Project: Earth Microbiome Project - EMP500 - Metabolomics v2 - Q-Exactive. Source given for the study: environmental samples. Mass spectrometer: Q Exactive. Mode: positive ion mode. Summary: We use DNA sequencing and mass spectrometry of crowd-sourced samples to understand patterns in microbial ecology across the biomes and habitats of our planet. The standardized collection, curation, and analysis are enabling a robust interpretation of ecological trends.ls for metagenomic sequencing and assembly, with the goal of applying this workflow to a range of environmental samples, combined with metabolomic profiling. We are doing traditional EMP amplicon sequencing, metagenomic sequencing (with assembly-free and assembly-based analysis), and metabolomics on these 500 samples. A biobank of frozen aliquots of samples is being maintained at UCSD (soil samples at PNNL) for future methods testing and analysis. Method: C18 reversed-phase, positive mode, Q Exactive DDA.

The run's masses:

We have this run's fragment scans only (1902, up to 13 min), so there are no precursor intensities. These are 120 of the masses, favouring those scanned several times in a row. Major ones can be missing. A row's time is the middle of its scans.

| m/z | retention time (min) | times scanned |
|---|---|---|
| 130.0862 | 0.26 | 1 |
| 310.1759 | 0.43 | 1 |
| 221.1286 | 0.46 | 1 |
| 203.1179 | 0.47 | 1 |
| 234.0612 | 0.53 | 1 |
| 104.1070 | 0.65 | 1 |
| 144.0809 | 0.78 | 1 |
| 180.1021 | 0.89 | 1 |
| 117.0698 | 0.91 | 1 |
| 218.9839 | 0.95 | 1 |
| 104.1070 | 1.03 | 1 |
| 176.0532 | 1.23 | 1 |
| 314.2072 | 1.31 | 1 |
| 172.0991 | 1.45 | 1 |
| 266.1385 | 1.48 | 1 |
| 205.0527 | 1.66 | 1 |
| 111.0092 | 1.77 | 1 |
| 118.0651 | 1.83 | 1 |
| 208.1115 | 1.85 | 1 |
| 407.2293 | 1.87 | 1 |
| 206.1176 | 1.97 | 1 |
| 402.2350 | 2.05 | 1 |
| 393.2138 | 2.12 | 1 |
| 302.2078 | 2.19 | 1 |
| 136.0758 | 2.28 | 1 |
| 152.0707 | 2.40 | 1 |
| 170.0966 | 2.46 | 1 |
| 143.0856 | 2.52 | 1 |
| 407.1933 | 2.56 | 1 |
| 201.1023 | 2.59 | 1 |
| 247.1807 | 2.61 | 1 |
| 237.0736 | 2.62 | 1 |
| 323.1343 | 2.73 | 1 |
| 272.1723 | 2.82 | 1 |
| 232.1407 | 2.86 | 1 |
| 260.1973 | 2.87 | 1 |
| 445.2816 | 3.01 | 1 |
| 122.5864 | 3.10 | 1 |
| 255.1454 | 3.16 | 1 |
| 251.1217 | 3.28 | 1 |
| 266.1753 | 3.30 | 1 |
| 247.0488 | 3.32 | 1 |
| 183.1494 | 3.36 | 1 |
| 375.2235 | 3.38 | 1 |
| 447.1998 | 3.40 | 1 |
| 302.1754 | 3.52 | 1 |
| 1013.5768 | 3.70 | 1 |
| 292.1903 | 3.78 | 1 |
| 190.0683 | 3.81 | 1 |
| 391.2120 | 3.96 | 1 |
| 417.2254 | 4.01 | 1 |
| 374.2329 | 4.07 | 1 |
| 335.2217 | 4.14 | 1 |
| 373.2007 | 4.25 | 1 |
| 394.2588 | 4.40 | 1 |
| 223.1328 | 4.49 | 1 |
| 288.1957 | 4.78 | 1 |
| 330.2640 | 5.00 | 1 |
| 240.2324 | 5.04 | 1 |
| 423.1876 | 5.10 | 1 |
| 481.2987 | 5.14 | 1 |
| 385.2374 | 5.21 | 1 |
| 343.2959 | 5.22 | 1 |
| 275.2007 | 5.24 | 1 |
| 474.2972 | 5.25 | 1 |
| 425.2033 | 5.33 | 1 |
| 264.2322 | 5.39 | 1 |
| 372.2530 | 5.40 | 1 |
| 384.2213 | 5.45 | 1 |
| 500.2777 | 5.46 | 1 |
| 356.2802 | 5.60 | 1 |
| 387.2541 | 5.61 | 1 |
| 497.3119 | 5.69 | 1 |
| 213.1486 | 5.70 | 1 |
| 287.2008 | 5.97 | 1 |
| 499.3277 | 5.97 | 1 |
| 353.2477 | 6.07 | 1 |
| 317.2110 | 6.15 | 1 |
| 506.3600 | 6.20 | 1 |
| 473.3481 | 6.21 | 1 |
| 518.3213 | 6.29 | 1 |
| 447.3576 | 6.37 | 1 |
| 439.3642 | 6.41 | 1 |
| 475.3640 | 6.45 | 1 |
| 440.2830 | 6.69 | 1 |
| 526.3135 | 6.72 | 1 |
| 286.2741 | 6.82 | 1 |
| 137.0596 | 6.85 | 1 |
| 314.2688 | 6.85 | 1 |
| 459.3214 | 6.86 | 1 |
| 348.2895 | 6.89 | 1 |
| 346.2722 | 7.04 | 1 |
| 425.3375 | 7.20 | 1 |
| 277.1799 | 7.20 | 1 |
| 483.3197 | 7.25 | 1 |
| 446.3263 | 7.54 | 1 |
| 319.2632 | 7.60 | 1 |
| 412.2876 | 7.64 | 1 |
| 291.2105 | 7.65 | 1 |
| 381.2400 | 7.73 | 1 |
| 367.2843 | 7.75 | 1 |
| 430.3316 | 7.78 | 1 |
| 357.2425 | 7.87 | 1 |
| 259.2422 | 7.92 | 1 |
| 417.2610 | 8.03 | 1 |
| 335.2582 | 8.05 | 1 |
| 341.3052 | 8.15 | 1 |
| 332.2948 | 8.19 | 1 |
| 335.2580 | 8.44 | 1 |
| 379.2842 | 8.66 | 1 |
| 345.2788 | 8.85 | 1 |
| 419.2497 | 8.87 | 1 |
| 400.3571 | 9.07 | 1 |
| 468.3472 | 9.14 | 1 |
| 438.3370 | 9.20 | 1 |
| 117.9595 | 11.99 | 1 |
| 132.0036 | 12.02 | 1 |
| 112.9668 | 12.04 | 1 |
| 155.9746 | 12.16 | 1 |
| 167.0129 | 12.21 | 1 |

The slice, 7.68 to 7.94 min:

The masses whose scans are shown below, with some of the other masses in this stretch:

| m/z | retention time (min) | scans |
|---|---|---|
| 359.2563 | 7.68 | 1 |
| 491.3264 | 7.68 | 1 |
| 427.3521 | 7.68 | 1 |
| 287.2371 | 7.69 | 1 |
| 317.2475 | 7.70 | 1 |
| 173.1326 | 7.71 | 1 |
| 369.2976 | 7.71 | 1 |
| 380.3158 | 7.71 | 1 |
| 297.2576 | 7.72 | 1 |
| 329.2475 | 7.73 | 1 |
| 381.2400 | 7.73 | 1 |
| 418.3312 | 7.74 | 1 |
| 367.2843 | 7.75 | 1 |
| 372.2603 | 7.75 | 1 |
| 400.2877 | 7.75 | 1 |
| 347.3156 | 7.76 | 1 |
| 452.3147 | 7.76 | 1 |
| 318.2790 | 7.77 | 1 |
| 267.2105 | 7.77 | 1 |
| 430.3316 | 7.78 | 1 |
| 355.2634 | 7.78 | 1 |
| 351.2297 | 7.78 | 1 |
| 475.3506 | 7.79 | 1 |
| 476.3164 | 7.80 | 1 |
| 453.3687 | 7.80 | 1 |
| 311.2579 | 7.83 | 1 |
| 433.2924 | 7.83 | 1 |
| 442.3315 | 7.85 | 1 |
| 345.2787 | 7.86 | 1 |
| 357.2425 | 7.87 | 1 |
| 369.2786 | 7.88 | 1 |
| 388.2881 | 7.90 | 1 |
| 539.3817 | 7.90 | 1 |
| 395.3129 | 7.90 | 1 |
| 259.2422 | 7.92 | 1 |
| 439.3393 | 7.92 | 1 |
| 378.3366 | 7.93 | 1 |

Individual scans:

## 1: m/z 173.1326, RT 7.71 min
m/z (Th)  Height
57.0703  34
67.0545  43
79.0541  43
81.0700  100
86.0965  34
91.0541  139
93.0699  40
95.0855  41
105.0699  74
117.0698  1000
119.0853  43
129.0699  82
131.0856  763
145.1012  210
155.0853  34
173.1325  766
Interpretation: The ion is C13H17+. Possibly formed in the source.
Peak assignments: 67.0545 C5H7+; 79.0541 C6H7+; 81.0700 C6H9+; 91.0541 C7H7+; 95.0855 C7H11+; 105.0699 C8H9+; 117.0698 C9H9+; 119.0853 C9H11+; 129.0699 C10H9+; 131.0856 C10H11+; 145.1012 C11H13+; 173.1325 C13H17+ precursor

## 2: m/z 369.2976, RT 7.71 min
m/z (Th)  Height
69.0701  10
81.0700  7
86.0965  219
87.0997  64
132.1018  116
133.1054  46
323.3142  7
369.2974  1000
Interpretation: By mass alone: 132.1018 C6H14NO2+, 86.0965 C5H12N+. No formula scored well. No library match.

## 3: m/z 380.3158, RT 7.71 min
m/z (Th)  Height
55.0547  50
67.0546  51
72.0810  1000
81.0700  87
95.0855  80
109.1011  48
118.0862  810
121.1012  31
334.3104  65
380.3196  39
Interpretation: Ion C23H42NO3+, likely [M+H]+ of C23H41NO3; structure open. Class: Carboxylic acids and derivatives.
Peak assignments: 55.0547 C4H7+; 67.0546 C5H7+; 72.0810 C4H10N+; 81.0700 C6H9+; 95.0855 C7H11+; 109.1011 C8H13+; 118.0862 C5H12NO2+; 334.3104 C22H40NO+; 380.3196 C23H42NO3+ precursor

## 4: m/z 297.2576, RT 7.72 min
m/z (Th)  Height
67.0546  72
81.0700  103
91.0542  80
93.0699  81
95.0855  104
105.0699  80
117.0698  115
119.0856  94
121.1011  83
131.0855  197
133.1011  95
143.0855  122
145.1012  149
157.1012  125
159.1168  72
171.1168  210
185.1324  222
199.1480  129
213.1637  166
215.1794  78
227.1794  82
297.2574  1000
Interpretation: The ion is C22H33+.
Peak assignments: 67.0546 C5H7+; 81.0700 C6H9+; 91.0542 C7H7+; 93.0699 C7H9+; 95.0855 C7H11+; 105.0699 C8H9+; 117.0698 C9H9+; 119.0856 C9H11+; 121.1011 C9H13+; 131.0855 C10H11+; 133.1011 C10H13+; 143.0855 C11H11+; 145.1012 C11H13+; 157.1012 C12H13+; 159.1168 C12H15+; 171.1168 C13H15+; 185.1324 C14H17+; 199.1480 C15H19+; 213.1637 C16H21+; 215.1794 C16H23+; 227.1794 C17H23+; 297.2574 C22H33+ precursor

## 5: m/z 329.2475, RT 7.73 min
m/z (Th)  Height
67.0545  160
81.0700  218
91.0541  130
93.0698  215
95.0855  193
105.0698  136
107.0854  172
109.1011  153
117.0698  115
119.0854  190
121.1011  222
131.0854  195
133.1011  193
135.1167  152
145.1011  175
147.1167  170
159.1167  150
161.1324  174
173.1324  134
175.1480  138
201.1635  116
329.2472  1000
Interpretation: The ion is C22H33O2+.
Peak assignments: 67.0545 C5H7+; 81.0700 C6H9+; 91.0541 C7H7+; 93.0698 C7H9+; 95.0855 C7H11+; 105.0698 C8H9+; 107.0854 C8H11+; 109.1011 C8H13+; 117.0698 C9H9+; 119.0854 C9H11+; 121.1011 C9H13+; 131.0854 C10H11+; 133.1011 C10H13+; 135.1167 C10H15+; 145.1011 C11H13+; 147.1167 C11H15+; 159.1167 C12H15+; 161.1324 C12H17+; 173.1324 C13H17+; 175.1480 C13H19+; 201.1635 C15H21+; 329.2472 C22H33O2+ precursor

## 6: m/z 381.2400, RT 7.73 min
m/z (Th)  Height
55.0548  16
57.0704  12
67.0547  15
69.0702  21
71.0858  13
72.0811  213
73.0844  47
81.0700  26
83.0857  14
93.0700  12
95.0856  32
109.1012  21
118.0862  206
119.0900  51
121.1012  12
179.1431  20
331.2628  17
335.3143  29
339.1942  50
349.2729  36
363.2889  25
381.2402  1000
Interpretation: By mass alone: 121.1012 C9H13+, 118.0862 C5H12NO2+, 109.1012 C8H13+, 95.0856 C7H11+, 93.0700 C7H9+, 83.0857 C6H11+, 81.0700 C6H9+, 72.0811 C4H10N+, 71.0858 C5H11+, 69.0702 C5H9+, 67.0547 C5H7+, 57.0704 C4H9+. No formula scored well. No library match.

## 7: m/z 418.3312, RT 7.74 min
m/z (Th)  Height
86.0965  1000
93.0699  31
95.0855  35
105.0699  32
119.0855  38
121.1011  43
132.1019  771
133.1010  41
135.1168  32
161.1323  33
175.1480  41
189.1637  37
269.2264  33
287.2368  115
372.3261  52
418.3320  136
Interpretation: Ion C26H44NO3+, likely [M+H]+ of C26H43NO3; structure open. Class: Carboxylic acids and derivatives.
Peak assignments: 86.0965 C5H12N+; 121.1011 C9H13+; 132.1019 C6H14NO2+; 133.1010 C10H13+; 175.1480 C13H19+; 287.2368 C20H31O+; 372.3261 C25H42NO+; 418.3320 C26H44NO3+ precursor

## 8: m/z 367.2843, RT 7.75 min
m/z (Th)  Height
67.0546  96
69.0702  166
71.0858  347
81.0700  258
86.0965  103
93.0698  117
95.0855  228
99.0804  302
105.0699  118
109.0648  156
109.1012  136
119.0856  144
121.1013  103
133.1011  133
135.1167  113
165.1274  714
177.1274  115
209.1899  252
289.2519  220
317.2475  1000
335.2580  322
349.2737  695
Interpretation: The ion is best explained as C22H39O4+.
Peak assignments: 67.0546 C5H7+; 69.0702 C5H9+; 71.0858 C5H11+; 81.0700 C6H9+; 93.0698 C7H9+; 95.0855 C7H11+; 99.0804 C6H11O+; 105.0699 C8H9+; 109.0648 C7H9O+; 109.1012 C8H13+; 119.0856 C9H11+; 121.1013 C9H13+; 133.1011 C10H13+; 135.1167 C10H15+; 165.1274 C11H17O+; 177.1274 C12H17O+; 209.1899 C14H25O+; 289.2519 C20H33O+; 317.2475 C21H33O2+; 335.2580 C21H35O3+; 349.2737 C22H37O3+

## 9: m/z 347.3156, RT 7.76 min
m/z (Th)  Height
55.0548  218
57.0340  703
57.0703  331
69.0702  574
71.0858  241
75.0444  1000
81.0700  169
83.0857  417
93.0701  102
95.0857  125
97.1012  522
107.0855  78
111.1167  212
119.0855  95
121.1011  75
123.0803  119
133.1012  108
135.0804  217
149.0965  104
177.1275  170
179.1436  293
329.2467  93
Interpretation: Ion C20H43O4+, likely [M+H]+ of C20H42O4; structure open.
Possible structures for C20H42O4 [M+H]+ (probability): 3-(2-hydroxyheptadecoxy)propane-1,2-diol, CCCCCCCCCCCCCCCC(O)COCC(O)CO, p=5%; 1-O-(2R-methoxy-hexadecyl)-glycerol, CCCCCCCCCCCCCCC(COCC(O)CO)OC, p=5%; other, p=90%
Peak assignments: 55.0548 C4H7+; 57.0340 C3H5O+; 57.0703 C4H9+; 69.0702 C5H9+; 71.0858 C5H11+; 75.0444 C3H7O2+; 81.0700 C6H9+; 83.0857 C6H11+; 93.0701 C7H9+; 95.0857 C7H11+; 97.1012 C7H13+; 107.0855 C8H11+; 111.1167 C8H15+; 119.0855 C9H11+; 121.1011 C9H13+; 123.0803 C8H11O+; 133.1012 C10H13+; 179.1436 C12H19O+

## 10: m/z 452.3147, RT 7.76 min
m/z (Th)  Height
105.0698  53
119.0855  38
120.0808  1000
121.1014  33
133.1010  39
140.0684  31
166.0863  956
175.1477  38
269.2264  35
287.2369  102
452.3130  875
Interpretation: [M+H]+ of FA 20:4 amide of phenylalanine, C29H41NO3; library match, given at the level the spectrum supports.
Peak assignments: 105.0698 C8H9+; 119.0855 C9H11+; 120.0808 C8H10N+; 133.1010 C10H13+; 166.0863 C9H12NO2+; 175.1477 C13H19+; 269.2264 C20H29+; 287.2369 C20H31O+; 452.3130 C29H42NO3+ precursor

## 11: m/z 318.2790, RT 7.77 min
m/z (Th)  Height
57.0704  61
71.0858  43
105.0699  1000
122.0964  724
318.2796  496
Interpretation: The ion is C21H36NO+.
Peak assignments: 57.0704 C4H9+; 71.0858 C5H11+; 105.0699 C8H9+; 122.0964 C8H12N+; 318.2796 C21H36NO+ precursor

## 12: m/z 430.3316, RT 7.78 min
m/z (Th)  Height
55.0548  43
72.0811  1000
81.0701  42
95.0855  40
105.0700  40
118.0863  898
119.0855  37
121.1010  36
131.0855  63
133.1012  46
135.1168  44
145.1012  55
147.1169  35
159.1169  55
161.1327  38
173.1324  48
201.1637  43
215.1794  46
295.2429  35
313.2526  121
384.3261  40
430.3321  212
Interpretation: Ion C27H44NO3+, likely [M+H]+ of C27H43NO3; structure open.
Peak assignments: 55.0548 C4H7+; 72.0811 C4H10N+; 81.0701 C6H9+; 95.0855 C7H11+; 105.0700 C8H9+; 118.0863 C5H12NO2+; 131.0855 C10H11+; 133.1012 C10H13+; 135.1168 C10H15+; 145.1012 C11H13+; 159.1169 C12H15+; 173.1324 C13H17+; 201.1637 C15H21+; 215.1794 C16H23+; 313.2526 C22H33O+; 384.3261 C26H42NO+; 430.3321 C27H44NO3+ precursor

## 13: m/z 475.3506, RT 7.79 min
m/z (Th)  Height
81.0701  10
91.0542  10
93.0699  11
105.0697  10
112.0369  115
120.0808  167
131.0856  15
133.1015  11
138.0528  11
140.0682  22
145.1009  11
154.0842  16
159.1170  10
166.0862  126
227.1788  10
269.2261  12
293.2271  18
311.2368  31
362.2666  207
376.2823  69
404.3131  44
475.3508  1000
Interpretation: Ion C26H48N2NaO4+, likely [M+Na]+ of C26H48N2O4; structure open. Another ion of the same compound would help confirm this.
Peak assignments: 81.0701 C6H9+; 91.0542 C7H7+; 93.0699 C7H9+; 105.0697 C8H9+; 112.0369 C3H7NNaO2+; 120.0808 C8H10N+; 131.0856 C10H11+; 133.1015 C10H13+; 138.0528 C5H9NNaO2+; 140.0682 C5H11NNaO2+; 145.1009 C11H13+; 154.0842 C6H13NNaO2+; 159.1170 C12H15+; 166.0862 C9H12NO2+; 227.1788 C17H23+; 362.2666 C20H37NNaO3+; 376.2823 C21H39NNaO3+; 404.3131 C23H43NNaO3+; 475.3508 C26H48N2NaO4+ precursor

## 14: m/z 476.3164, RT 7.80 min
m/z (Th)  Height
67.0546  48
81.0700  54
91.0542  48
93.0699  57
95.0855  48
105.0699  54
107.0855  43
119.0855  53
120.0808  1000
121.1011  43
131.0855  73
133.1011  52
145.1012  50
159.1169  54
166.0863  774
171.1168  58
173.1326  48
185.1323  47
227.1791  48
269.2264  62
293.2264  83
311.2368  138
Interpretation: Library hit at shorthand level: FA 22:6 amide of phenylalanine | C31H41NO3 | [M+H]+.
Peak assignments: 81.0700 C6H9+; 91.0542 C7H7+; 93.0699 C7H9+; 95.0855 C7H11+; 105.0699 C8H9+; 107.0855 C8H11+; 119.0855 C9H11+; 120.0808 C8H10N+; 131.0855 C10H11+; 133.1011 C10H13+; 145.1012 C11H13+; 159.1169 C12H15+; 166.0863 C9H12NO2+; 171.1168 C13H15+; 173.1326 C13H17+; 185.1323 C14H17+; 227.1791 C17H23+; 293.2264 C22H29+; 311.2368 C22H31O+

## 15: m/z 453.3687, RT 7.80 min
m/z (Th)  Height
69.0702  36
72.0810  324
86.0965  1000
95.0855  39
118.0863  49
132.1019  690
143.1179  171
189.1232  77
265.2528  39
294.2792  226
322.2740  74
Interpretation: Elutes with scan 13, and the two masses fit one molecule, C26H48N2O4, as [M+Na]+ there and [M+H]+ here. The ion is then C26H49N2O4+.
Peak assignments: 72.0810 C4H10N+; 86.0965 C5H12N+; 118.0863 C5H12NO2+; 132.1019 C6H14NO2+; 143.1179 C7H15N2O+; 189.1232 C8H17N2O3+; 294.2792 C19H36NO+; 322.2740 C20H36NO2+

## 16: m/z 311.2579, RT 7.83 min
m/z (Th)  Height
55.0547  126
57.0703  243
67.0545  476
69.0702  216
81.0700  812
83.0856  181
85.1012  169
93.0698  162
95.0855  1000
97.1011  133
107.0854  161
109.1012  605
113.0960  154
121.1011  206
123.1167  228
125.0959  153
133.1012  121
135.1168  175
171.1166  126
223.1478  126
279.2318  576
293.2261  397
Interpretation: The ion is C19H35O3+. Class: Fatty Acyls.
Peak assignments: 55.0547 C4H7+; 57.0703 C4H9+; 67.0545 C5H7+; 69.0702 C5H9+; 81.0700 C6H9+; 83.0856 C6H11+; 85.1012 C6H13+; 93.0698 C7H9+; 95.0855 C7H11+; 97.1011 C7H13+; 107.0854 C8H11+; 109.1012 C8H13+; 113.0960 C7H13O+; 121.1011 C9H13+; 123.1167 C9H15+; 125.0959 C8H13O+; 133.1012 C10H13+; 135.1168 C10H15+; 171.1166 C13H15+; 279.2318 C18H31O2+

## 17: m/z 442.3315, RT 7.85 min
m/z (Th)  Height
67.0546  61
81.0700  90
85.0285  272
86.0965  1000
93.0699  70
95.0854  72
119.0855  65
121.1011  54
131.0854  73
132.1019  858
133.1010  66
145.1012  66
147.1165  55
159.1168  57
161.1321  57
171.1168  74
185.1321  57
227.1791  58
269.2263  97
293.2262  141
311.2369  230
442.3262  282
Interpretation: Ion C28H44NO3+, likely [M+H]+ of C28H43NO3; structure open. Class: Carboxylic acids and derivatives.
Peak assignments: 67.0546 C5H7+; 81.0700 C6H9+; 85.0285 C4H5O2+; 86.0965 C5H12N+; 93.0699 C7H9+; 95.0854 C7H11+; 119.0855 C9H11+; 121.1011 C9H13+; 131.0854 C10H11+; 132.1019 C6H14NO2+; 133.1010 C10H13+; 145.1012 C11H13+; 147.1165 C11H15+; 159.1168 C12H15+; 161.1321 C12H17+; 171.1168 C13H15+; 185.1321 C14H17+; 227.1791 C17H23+; 269.2263 C20H29+; 293.2262 C22H29+; 311.2369 C22H31O+

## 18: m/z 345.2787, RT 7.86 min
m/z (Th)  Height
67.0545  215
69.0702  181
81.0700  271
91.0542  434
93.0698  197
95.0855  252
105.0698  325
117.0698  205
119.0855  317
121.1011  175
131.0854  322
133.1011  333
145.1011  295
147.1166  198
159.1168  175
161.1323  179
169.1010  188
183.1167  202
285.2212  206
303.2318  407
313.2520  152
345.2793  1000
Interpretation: The ion is C23H37O2+.
Peak assignments: 67.0545 C5H7+; 69.0702 C5H9+; 81.0700 C6H9+; 91.0542 C7H7+; 93.0698 C7H9+; 95.0855 C7H11+; 105.0698 C8H9+; 117.0698 C9H9+; 119.0855 C9H11+; 121.1011 C9H13+; 131.0854 C10H11+; 133.1011 C10H13+; 145.1011 C11H13+; 147.1166 C11H15+; 159.1168 C12H15+; 161.1323 C12H17+; 169.1010 C13H13+; 183.1167 C14H15+; 285.2212 C20H29O+; 303.2318 C20H31O2+; 313.2520 C22H33O+; 345.2793 C23H37O2+ precursor

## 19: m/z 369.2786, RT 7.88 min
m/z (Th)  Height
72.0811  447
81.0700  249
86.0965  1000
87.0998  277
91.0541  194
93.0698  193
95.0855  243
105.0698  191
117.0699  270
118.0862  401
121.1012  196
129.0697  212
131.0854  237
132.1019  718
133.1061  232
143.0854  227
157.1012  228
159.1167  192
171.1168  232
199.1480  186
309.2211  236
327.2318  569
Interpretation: Losses from the precursor: C3H6 to 327.2318. By mass alone: 171.1168 C13H15+, 159.1167 C12H15+, 157.1012 C12H13+, 143.0854 C11H11+, 132.1019 C6H14NO2+, 131.0854 C10H11+, 129.0697 C10H9+, 121.1012 C9H13+, 118.0862 C5H12NO2+, 117.0699 C9H9+, 105.0698 C8H9+, 95.0855 C7H11+, 93.0698 C7H9+, 91.0541 C7H7+, 86.0965 C5H12N+, 81.0700 C6H9+, 72.0811 C4H10N+. No formula scored well. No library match.

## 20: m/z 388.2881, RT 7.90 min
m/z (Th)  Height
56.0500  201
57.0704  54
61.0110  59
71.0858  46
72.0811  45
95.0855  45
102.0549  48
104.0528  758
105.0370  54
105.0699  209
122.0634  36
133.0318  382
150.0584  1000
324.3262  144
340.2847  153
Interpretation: [M+H]+, C21H41NO3S, CCCCCCCCCCCCCCCC(=O)NC(CCSC)C(=O)O, Met-C16:0 [level 2] Branching and double-bond position are not determined by this spectrum.
Peak assignments: 56.0500 C3H6N+; 57.0704 C4H9+; 61.0110 C2H5S+; 71.0858 C5H11+; 95.0855 C7H11+; 102.0549 C4H8NO2+; 104.0528 C4H10NS+; 133.0318 C5H9O2S+; 150.0584 C5H12NO2S+; 340.2847 C20H38NO3+

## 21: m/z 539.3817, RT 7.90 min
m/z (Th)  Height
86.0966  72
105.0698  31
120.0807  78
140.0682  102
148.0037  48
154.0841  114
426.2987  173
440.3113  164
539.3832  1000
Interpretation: Ion formula probably C31H52N2NaO4+.
Peak assignments: 86.0966 C5H12N+; 105.0698 C8H9+; 120.0807 C8H10N+; 140.0682 C5H11NNaO2+; 154.0841 C6H13NNaO2+; 426.2987 C25H41NNaO3+; 539.3832 C31H52N2NaO4+ precursor

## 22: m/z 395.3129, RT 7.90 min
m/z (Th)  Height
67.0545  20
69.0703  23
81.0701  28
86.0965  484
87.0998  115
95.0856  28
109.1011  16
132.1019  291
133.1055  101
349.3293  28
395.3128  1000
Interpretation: By mass alone: 132.1019 C6H14NO2+, 95.0856 C7H11+, 86.0965 C5H12N+, 81.0701 C6H9+. No formula scored well. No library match.

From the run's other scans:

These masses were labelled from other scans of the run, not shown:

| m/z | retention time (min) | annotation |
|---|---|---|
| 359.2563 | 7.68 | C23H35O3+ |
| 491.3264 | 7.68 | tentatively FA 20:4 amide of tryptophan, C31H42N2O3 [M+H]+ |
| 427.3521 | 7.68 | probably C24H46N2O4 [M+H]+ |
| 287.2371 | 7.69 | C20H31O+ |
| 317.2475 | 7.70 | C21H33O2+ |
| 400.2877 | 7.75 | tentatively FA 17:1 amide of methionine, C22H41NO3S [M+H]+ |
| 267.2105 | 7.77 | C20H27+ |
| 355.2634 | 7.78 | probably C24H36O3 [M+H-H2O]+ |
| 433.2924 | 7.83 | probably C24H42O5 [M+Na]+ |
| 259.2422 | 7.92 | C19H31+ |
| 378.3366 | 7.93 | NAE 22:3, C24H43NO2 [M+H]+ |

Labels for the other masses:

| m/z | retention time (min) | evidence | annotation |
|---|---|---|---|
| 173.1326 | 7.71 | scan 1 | C13H17+ |
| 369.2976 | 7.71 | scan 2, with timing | probably [M+Na]+ of the molecule that gives 347.3156 (C20H42O4) |
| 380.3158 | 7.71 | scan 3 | probably C23H41NO3 [M+H]+ |
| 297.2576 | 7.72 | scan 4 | C22H33+ |
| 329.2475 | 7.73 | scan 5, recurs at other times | C22H33O2+ (perhaps background, or a peak's tail) |
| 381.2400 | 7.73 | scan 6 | unknown |
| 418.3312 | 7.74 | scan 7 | probably C26H43NO3 [M+H]+ |
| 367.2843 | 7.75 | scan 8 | C22H39O4+ |
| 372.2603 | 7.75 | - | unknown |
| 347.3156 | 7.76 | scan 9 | probably C20H42O4 [M+H]+ |
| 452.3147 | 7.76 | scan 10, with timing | putatively FA 20:4 amide of phenylalanine, C29H41NO3 [M+H]+, though it may just be [M+Na]+ of the molecule that gives 430.3316 (C27H43NO3) |
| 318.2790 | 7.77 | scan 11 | C21H36NO+ |
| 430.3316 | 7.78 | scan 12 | probably C27H43NO3 [M+H]+ |
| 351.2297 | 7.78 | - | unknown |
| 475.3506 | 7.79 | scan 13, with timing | probably [M+Na]+ of the molecule that gives 453.3687 (C26H48N2O4) |
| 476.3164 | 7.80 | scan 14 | putatively FA 22:6 amide of phenylalanine, C31H41NO3 [M+H]+ |
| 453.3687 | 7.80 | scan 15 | probably C26H48N2O4 [M+H]+ |
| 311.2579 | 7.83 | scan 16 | C19H35O3+ |
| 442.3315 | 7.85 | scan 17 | probably C28H43NO3 [M+H]+ |
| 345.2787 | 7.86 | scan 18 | C23H37O2+ |
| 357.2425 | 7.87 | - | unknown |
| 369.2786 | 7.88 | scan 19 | unknown |
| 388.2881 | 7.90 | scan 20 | putatively Met-C16:0 or an isomer, C21H41NO3S [M+H]+ |
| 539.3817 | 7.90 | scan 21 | tentatively C31H52N2NaO4+ |
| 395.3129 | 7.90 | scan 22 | unknown |
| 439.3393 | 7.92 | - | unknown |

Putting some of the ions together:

- At 7.76 min, 2 masses probably come from one molecule, C20H42O4: 347.3156 [M+H]+ and 369.2976 [M+Na]+.
- At 7.80 min, 2 masses probably come from one molecule, C26H48N2O4: 453.3687 [M+H]+ and 475.3506 [M+Na]+.